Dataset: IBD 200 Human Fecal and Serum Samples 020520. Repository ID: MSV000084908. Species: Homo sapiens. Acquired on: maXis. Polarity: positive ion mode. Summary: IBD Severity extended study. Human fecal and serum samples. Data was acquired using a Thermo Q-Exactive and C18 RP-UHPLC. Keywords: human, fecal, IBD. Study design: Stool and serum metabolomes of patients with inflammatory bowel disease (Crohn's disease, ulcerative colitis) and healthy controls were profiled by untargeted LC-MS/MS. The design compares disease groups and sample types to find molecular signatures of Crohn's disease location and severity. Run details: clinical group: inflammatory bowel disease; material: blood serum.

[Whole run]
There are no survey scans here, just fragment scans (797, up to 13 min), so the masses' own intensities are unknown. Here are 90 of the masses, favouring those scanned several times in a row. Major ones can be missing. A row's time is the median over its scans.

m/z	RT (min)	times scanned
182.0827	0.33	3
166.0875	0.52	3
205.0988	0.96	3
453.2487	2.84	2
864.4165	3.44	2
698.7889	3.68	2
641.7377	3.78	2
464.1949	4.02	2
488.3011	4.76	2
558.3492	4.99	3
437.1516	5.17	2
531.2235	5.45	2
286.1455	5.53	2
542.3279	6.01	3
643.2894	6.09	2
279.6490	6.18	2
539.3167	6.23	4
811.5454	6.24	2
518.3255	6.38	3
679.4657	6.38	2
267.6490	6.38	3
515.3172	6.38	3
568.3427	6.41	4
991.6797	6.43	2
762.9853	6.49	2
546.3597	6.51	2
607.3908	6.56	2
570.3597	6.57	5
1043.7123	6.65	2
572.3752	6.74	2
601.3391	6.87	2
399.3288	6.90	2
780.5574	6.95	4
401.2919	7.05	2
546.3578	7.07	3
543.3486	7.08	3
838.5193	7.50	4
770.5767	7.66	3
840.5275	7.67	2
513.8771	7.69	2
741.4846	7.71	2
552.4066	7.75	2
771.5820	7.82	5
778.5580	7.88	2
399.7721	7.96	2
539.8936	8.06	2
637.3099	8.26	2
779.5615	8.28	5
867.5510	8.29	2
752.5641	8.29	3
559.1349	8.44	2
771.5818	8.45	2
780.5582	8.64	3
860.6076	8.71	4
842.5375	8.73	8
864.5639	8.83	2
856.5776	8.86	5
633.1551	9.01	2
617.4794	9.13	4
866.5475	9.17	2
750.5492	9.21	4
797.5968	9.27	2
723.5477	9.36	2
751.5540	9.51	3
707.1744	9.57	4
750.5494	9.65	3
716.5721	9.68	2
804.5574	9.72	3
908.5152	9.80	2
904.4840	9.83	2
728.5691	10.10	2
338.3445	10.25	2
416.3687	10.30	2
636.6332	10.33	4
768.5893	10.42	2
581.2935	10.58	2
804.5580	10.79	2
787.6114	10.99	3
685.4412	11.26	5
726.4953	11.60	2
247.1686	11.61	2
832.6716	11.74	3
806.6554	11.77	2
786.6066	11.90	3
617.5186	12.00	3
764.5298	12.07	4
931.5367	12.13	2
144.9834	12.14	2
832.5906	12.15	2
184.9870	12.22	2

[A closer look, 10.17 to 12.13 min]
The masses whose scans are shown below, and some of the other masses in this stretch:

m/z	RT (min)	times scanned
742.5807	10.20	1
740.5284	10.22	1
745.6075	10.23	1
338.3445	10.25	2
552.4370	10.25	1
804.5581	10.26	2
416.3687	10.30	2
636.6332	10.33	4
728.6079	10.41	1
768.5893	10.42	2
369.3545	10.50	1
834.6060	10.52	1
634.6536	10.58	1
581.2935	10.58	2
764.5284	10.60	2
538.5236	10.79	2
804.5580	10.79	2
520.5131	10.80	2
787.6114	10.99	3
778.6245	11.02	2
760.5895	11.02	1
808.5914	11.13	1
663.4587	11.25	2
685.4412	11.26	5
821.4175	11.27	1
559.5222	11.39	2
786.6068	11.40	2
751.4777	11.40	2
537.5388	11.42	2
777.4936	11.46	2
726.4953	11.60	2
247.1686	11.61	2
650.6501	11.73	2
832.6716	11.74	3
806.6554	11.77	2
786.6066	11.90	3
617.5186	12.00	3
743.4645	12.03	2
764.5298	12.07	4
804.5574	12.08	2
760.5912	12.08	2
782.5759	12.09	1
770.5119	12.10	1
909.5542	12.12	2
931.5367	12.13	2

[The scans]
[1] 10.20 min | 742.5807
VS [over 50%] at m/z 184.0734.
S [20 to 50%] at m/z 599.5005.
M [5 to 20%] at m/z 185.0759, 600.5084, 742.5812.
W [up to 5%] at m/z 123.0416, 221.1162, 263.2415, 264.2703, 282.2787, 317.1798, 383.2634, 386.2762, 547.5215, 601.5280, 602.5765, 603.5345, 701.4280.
Lipid: PC O-34:3 (C42H80NO7P, [M+H]+).
Peak formulas, by exact mass: 603.5345: C39H71O4+ loss of C3H10NO3P; 742.5812: C42H81NO7P+ (precursor)

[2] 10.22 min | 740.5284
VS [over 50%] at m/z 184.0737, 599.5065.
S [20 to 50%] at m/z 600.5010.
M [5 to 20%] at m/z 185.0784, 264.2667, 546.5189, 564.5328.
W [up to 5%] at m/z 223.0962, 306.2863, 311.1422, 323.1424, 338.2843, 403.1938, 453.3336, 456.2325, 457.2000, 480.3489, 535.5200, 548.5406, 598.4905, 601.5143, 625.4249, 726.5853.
The ion is C41H75NO8P+. (p = 1.00). Class: Glycerophospholipids.
Peak formulas, by exact mass: 457.2000: C22H34O8P+; 548.5406: C36H70NO2+ loss of C5H5O6P; 599.5065: C39H67O4+ loss of C2H8NO4P; 600.5010: C38H66NO4+ loss of C3H9O4P; 625.4249: C35H62O7P+ loss of C6H13NO

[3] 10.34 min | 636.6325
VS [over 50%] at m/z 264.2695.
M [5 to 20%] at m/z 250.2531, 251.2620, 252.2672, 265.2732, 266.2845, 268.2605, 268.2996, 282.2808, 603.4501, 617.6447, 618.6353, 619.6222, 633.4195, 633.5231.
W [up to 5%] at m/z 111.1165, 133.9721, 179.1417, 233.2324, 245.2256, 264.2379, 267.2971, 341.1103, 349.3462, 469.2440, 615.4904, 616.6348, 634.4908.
Fragments are those of a ceramide. Mass fits Cer 18:1;O2/23:0, C41H81NO3, as [M+H]+.
Peak formulas, by exact mass: 111.1165: C8H15+; 250.2531: C17H32N+; 264.2695: C18H34N+; 266.2845: C18H36N+; 268.2996: C18H38N+; 349.3462: C24H45O+

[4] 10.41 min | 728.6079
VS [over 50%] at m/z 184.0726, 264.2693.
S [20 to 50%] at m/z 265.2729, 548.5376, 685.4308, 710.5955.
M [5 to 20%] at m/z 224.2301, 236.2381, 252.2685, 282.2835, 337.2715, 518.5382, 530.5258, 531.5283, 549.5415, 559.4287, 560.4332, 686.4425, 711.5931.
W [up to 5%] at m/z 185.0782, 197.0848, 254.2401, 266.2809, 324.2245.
[M+H]+ of HexCer 18:1;O2/18:0, C42H81NO8 (rule-based lipid annotation).
Peak formulas, by exact mass: 236.2381: C16H30N+; 252.2685: C17H34N+; 264.2693: C18H34N+; 710.5955: C42H80NO7+ loss of H2O

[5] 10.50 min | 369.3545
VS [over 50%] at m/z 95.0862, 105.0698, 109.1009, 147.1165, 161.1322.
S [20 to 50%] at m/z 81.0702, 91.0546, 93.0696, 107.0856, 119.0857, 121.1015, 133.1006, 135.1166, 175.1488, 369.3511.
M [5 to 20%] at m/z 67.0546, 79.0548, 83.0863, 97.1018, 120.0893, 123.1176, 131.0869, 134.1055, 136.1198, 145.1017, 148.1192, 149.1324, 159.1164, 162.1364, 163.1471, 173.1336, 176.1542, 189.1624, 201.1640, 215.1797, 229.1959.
The ion is C27H45+. (p = 1.00). Class: Steroids and steroid derivatives.
Peak formulas, by exact mass: 67.0546: C5H7+; 79.0548: C6H7+; 81.0702: C6H9+; 83.0863: C6H11+; 91.0546: C7H7+; 93.0696: C7H9+; 95.0862: C7H11+; 97.1018: C7H13+; 105.0698: C8H9+; 107.0856: C8H11+; 109.1009: C8H13+; 119.0857: C9H11+; 121.1015: C9H13+; 123.1176: C9H15+; 133.1006: C10H13+; 135.1166: C10H15+; 145.1017: C11H13+; 147.1165: C11H15+; 149.1324: C11H17+; 159.1164: C12H15+; 161.1322: C12H17+; 173.1336: C13H17+ loss of C14H28; 175.1488: C13H19+ loss of C14H26; 201.1640: C15H21+ loss of C12H24; 215.1797: C16H23+ loss of C11H22; 229.1959: C17H25+ loss of C10H20; 369.3511: C27H45+ (precursor)

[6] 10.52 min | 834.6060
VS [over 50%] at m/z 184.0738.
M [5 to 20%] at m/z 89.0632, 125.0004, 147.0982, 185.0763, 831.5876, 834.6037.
Lipid: PC 40:6 (C48H84NO8P, [M+H]+).
Peak formulas, by exact mass: 125.0004: C2H6O4P+; 834.6037: C48H85NO8P+ (precursor)

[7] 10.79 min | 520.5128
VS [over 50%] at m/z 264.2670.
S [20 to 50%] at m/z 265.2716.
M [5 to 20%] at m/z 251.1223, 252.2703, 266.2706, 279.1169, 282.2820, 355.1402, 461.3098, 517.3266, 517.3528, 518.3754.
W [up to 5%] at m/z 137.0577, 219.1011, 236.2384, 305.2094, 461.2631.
The ion is C34H66NO2+. Another ion of the same compound would help confirm this.

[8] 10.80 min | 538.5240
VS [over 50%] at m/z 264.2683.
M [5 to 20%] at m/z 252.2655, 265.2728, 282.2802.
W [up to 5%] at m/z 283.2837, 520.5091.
ceramide; Cer 18:1;O2/16:0; C34H67NO3; [M+H]+. Double-bond positions are not determined.
Peak formulas, by exact mass: 264.2683: C18H34N+; 282.2802: C18H36NO+

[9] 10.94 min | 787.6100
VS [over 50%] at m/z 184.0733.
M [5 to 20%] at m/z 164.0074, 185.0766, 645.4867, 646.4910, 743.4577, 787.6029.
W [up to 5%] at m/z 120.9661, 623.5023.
Tentative composition C44H85NO8P+. (p = 0.88) Class: Glycerophospholipids. The selected precursor is its M+1 isotope peak.

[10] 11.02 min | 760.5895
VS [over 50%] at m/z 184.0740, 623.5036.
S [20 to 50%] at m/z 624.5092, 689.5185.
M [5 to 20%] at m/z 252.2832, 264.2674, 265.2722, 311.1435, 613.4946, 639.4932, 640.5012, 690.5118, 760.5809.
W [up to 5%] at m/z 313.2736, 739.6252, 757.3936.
phosphatidylcholine; PC 34:1; C42H82NO8P; [M+H]+.
Peak formulas, by exact mass: 313.2736: C19H37O3+; 613.4946: C36H70O5P+ loss of C6H13NO3; 760.5809: C42H83NO8P+ (precursor)

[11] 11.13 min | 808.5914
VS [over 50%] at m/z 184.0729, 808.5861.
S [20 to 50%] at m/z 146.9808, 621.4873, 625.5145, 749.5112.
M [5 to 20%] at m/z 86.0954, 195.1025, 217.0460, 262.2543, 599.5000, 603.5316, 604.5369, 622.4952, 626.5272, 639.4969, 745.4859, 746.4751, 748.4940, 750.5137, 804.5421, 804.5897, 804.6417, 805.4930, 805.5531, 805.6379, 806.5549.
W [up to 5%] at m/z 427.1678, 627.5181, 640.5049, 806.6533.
Likely the lipid PC 38:5 (C46H82NO8P, [M+H]+). (p = 0.78).
Peak formulas, by exact mass: 195.1025: C11H15O3+; 262.2543: C18H32N+; 427.1678: C24H28O5P+; 621.4873: C34H70O7P+ loss of C12H13NO; 622.4952: C37H69NO4P+ loss of C9H14O4; 626.5272: C37H73NO4P+ loss of C9H10O4; 749.5112: C43H74O8P+ loss of C3H9N; 808.5861: C46H83NO8P+ (precursor)

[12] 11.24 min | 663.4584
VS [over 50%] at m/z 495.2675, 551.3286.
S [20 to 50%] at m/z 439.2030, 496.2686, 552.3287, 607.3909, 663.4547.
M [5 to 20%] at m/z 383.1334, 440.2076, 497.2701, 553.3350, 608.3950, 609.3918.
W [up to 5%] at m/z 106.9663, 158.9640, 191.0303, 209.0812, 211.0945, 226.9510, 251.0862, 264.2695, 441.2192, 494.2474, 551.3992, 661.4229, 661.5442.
Neutral formula C42H63O4P ([M+H]+); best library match Tris(2,4-di-tert-butylphenyl)phosphate, SMILES CC(C)(C)c1ccc(OP(=O)(Oc2ccc(C(C)(C)C)cc2C(C)(C)C)Oc2ccc(C(C)(C)C)cc2C(C)(C)C)c(C(C)(C)C)c1.
Peak formulas, by exact mass: 439.2030: C26H32O4P+; 495.2675: C30H40O4P+ loss of C12H24; 551.3286: C34H48O4P+ loss of C8H16; 607.3909: C38H56O4P+ loss of C4H8; 663.4547: C42H64O4P+ (precursor)

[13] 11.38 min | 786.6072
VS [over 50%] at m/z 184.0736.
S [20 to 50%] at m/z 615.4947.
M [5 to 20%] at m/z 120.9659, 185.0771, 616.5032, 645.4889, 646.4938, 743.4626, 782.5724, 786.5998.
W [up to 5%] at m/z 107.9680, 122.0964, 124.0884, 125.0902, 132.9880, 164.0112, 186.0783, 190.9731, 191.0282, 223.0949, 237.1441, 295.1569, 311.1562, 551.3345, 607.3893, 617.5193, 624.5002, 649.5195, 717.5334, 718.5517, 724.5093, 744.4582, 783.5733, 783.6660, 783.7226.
phosphatidylcholine; PC 36:2; C44H84NO8P; [M+H]+.
Peak formulas, by exact mass: 122.0964: C8H12N+; 164.0112: C4H7NO4P+; 645.4889: C36H70O7P+ loss of C8H15NO; 786.5998: C44H85NO8P+ (precursor)

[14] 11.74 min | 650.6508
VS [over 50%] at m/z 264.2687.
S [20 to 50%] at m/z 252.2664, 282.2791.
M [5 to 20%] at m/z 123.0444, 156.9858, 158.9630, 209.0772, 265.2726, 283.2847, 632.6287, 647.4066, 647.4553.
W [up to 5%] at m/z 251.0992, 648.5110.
The fragments point to ceramide: Cer 18:1;O2/24:0, C42H83NO3, [M+H]+.
Peak formulas, by exact mass: 123.0444: C7H7O2+; 264.2687: C18H34N+; 282.2791: C18H36NO+

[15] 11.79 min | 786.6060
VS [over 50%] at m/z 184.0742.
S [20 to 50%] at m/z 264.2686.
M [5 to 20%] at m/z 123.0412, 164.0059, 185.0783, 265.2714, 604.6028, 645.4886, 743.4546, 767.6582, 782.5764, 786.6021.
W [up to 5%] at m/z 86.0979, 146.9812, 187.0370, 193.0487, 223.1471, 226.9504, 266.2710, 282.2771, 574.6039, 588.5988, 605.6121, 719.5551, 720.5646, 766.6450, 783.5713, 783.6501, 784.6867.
The ion is C44H85NO8P+. (p = 1.00). Class: Glycerophospholipids.
Peak formulas, by exact mass: 264.2686: C18H34N+; 604.6028: C40H78NO2+ loss of C4H7O6P; 645.4886: C36H70O7P+ loss of C8H15NO; 786.6021: C44H85NO8P+ (precursor)

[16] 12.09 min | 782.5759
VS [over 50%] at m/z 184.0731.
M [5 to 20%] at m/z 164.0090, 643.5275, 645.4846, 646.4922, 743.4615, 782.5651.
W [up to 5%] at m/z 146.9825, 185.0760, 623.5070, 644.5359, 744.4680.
Tentative composition C42H82NNaO8P+. A better scan would help confirm this. (p = 0.75).
Peak formulas, by exact mass: 164.0090: C2H8NNaO4P+; 643.5275: C39H72NaO5+ loss of C3H10NO3P

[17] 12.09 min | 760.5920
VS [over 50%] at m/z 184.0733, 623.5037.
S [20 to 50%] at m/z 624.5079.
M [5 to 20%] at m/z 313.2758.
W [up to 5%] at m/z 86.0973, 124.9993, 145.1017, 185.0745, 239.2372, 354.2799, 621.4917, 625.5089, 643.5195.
Fragments are those of a phosphatidylcholine. Mass fits PC 34:1, C42H82NO8P, as [M+H]+. Sum composition; the individual chains are not resolved.

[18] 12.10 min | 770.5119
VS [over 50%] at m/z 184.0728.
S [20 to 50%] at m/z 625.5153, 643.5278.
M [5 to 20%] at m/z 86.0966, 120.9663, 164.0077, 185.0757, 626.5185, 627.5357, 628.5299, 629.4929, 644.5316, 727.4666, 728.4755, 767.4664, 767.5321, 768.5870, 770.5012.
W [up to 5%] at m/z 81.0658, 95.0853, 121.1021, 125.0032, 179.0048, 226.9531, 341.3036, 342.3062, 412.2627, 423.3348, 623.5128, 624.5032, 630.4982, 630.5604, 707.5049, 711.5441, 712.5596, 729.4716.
Tentative composition C43H74NNaO7P+. Another ion of the same compound would help confirm this. (p = 0.70).
Peak formulas, by exact mass: 86.0966: C5H12N+; 164.0077: C2H8NNaO4P+; 625.5153: C39H70NaO4+ loss of C4H4NO3P; 727.4666: C41H69NaO7P+ loss of C2H5N

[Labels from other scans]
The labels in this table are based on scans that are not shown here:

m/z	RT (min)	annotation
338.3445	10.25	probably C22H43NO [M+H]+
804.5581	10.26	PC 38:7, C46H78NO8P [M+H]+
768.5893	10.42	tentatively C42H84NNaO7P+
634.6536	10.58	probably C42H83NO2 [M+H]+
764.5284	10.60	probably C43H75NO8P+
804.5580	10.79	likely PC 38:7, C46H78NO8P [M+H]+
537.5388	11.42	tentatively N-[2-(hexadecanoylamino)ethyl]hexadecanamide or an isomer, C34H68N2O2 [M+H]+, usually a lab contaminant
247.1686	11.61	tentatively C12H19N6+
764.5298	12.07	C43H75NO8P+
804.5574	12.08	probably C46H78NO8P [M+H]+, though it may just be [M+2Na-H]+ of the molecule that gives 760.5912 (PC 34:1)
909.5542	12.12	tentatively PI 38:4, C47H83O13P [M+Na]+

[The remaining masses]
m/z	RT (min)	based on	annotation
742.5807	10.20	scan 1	PC O-34:3, C42H80NO7P [M+H]+
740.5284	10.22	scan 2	C41H75NO8P+
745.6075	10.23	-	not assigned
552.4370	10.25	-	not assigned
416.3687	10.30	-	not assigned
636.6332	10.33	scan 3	Cer 18:1;O2/23:0, C41H81NO3 [M+H]+
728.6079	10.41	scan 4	HexCer 18:1;O2/18:0, C42H81NO8 [M+H]+
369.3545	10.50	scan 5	C27H45+
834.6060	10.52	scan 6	PC 40:6, C48H84NO8P [M+H]+
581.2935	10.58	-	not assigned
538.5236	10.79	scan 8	Cer 18:1;O2/16:0, C34H67NO3 [M+H]+
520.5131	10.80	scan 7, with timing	probably [M+H-H2O]+ of the molecule that gives 538.5236 (Cer 18:1;O2/16:0)
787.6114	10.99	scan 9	perhaps an isotope peak of C44H85NO8P+
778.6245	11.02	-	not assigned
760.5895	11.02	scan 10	PC 34:1, C42H82NO8P [M+H]+
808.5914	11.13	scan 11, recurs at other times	likely PC 38:5, C46H82NO8P [M+H]+ (perhaps background, or a peak's tail)
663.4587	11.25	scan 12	putatively Tris(2,4-di-tert-butylphenyl)phosphate, C42H63O4P [M+H]+, usually a lab contaminant
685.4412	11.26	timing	probably [M+Na]+ of the molecule that gives 663.4587 (putatively Tris(2,4-di-tert-butylphenyl)phosphate), usually a lab contaminant
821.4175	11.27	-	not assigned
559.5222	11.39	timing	probably [M+Na]+ of the molecule that gives 537.5388 (tentatively N-[2-(hexadecanoylamino)ethyl]hexadecanamide or an isomer), usually a lab contaminant
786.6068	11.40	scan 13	PC 36:2, C44H84NO8P [M+H]+
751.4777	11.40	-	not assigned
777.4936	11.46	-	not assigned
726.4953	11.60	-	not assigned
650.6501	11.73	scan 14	Cer 18:1;O2/24:0, C42H83NO3 [M+H]+
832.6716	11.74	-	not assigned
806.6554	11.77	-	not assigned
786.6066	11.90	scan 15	C44H85NO8P+
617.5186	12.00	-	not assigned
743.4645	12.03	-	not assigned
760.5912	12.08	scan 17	PC 34:1, C42H82NO8P [M+H]+
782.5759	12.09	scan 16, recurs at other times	tentatively C42H82NNaO8P+ (perhaps background, or a peak's tail)
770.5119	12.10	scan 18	tentatively C43H74NNaO7P+
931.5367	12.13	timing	probably [M+2Na-H]+ of the molecule that gives 909.5542 (tentatively PI 38:4)

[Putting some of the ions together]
- At 10.79 min, 2 masses probably come from one molecule, Cer 18:1;O2/16:0 (C34H67NO3): 538.5236 [M+H]+ and 520.5131 [M+H-H2O]+.
- At 11.25 min, 2 masses probably come from one molecule, putatively Tris(2,4-di-tert-butylphenyl)phosphate (C42H63O4P), usually a lab contaminant: 663.4587 [M+H]+ and 685.4412 [M+Na]+.
- At 11.42 min, 2 masses probably come from one molecule, tentatively N-[2-(hexadecanoylamino)ethyl]hexadecanamide or an isomer (C34H68N2O2), usually a lab contaminant: 537.5388 [M+H]+ and 559.5222 [M+Na]+.
- At 12.12 min, 2 masses probably come from one molecule, tentatively PI 38:4 (C47H83O13P): 909.5542 [M+Na]+ and 931.5367 [M+2Na-H]+.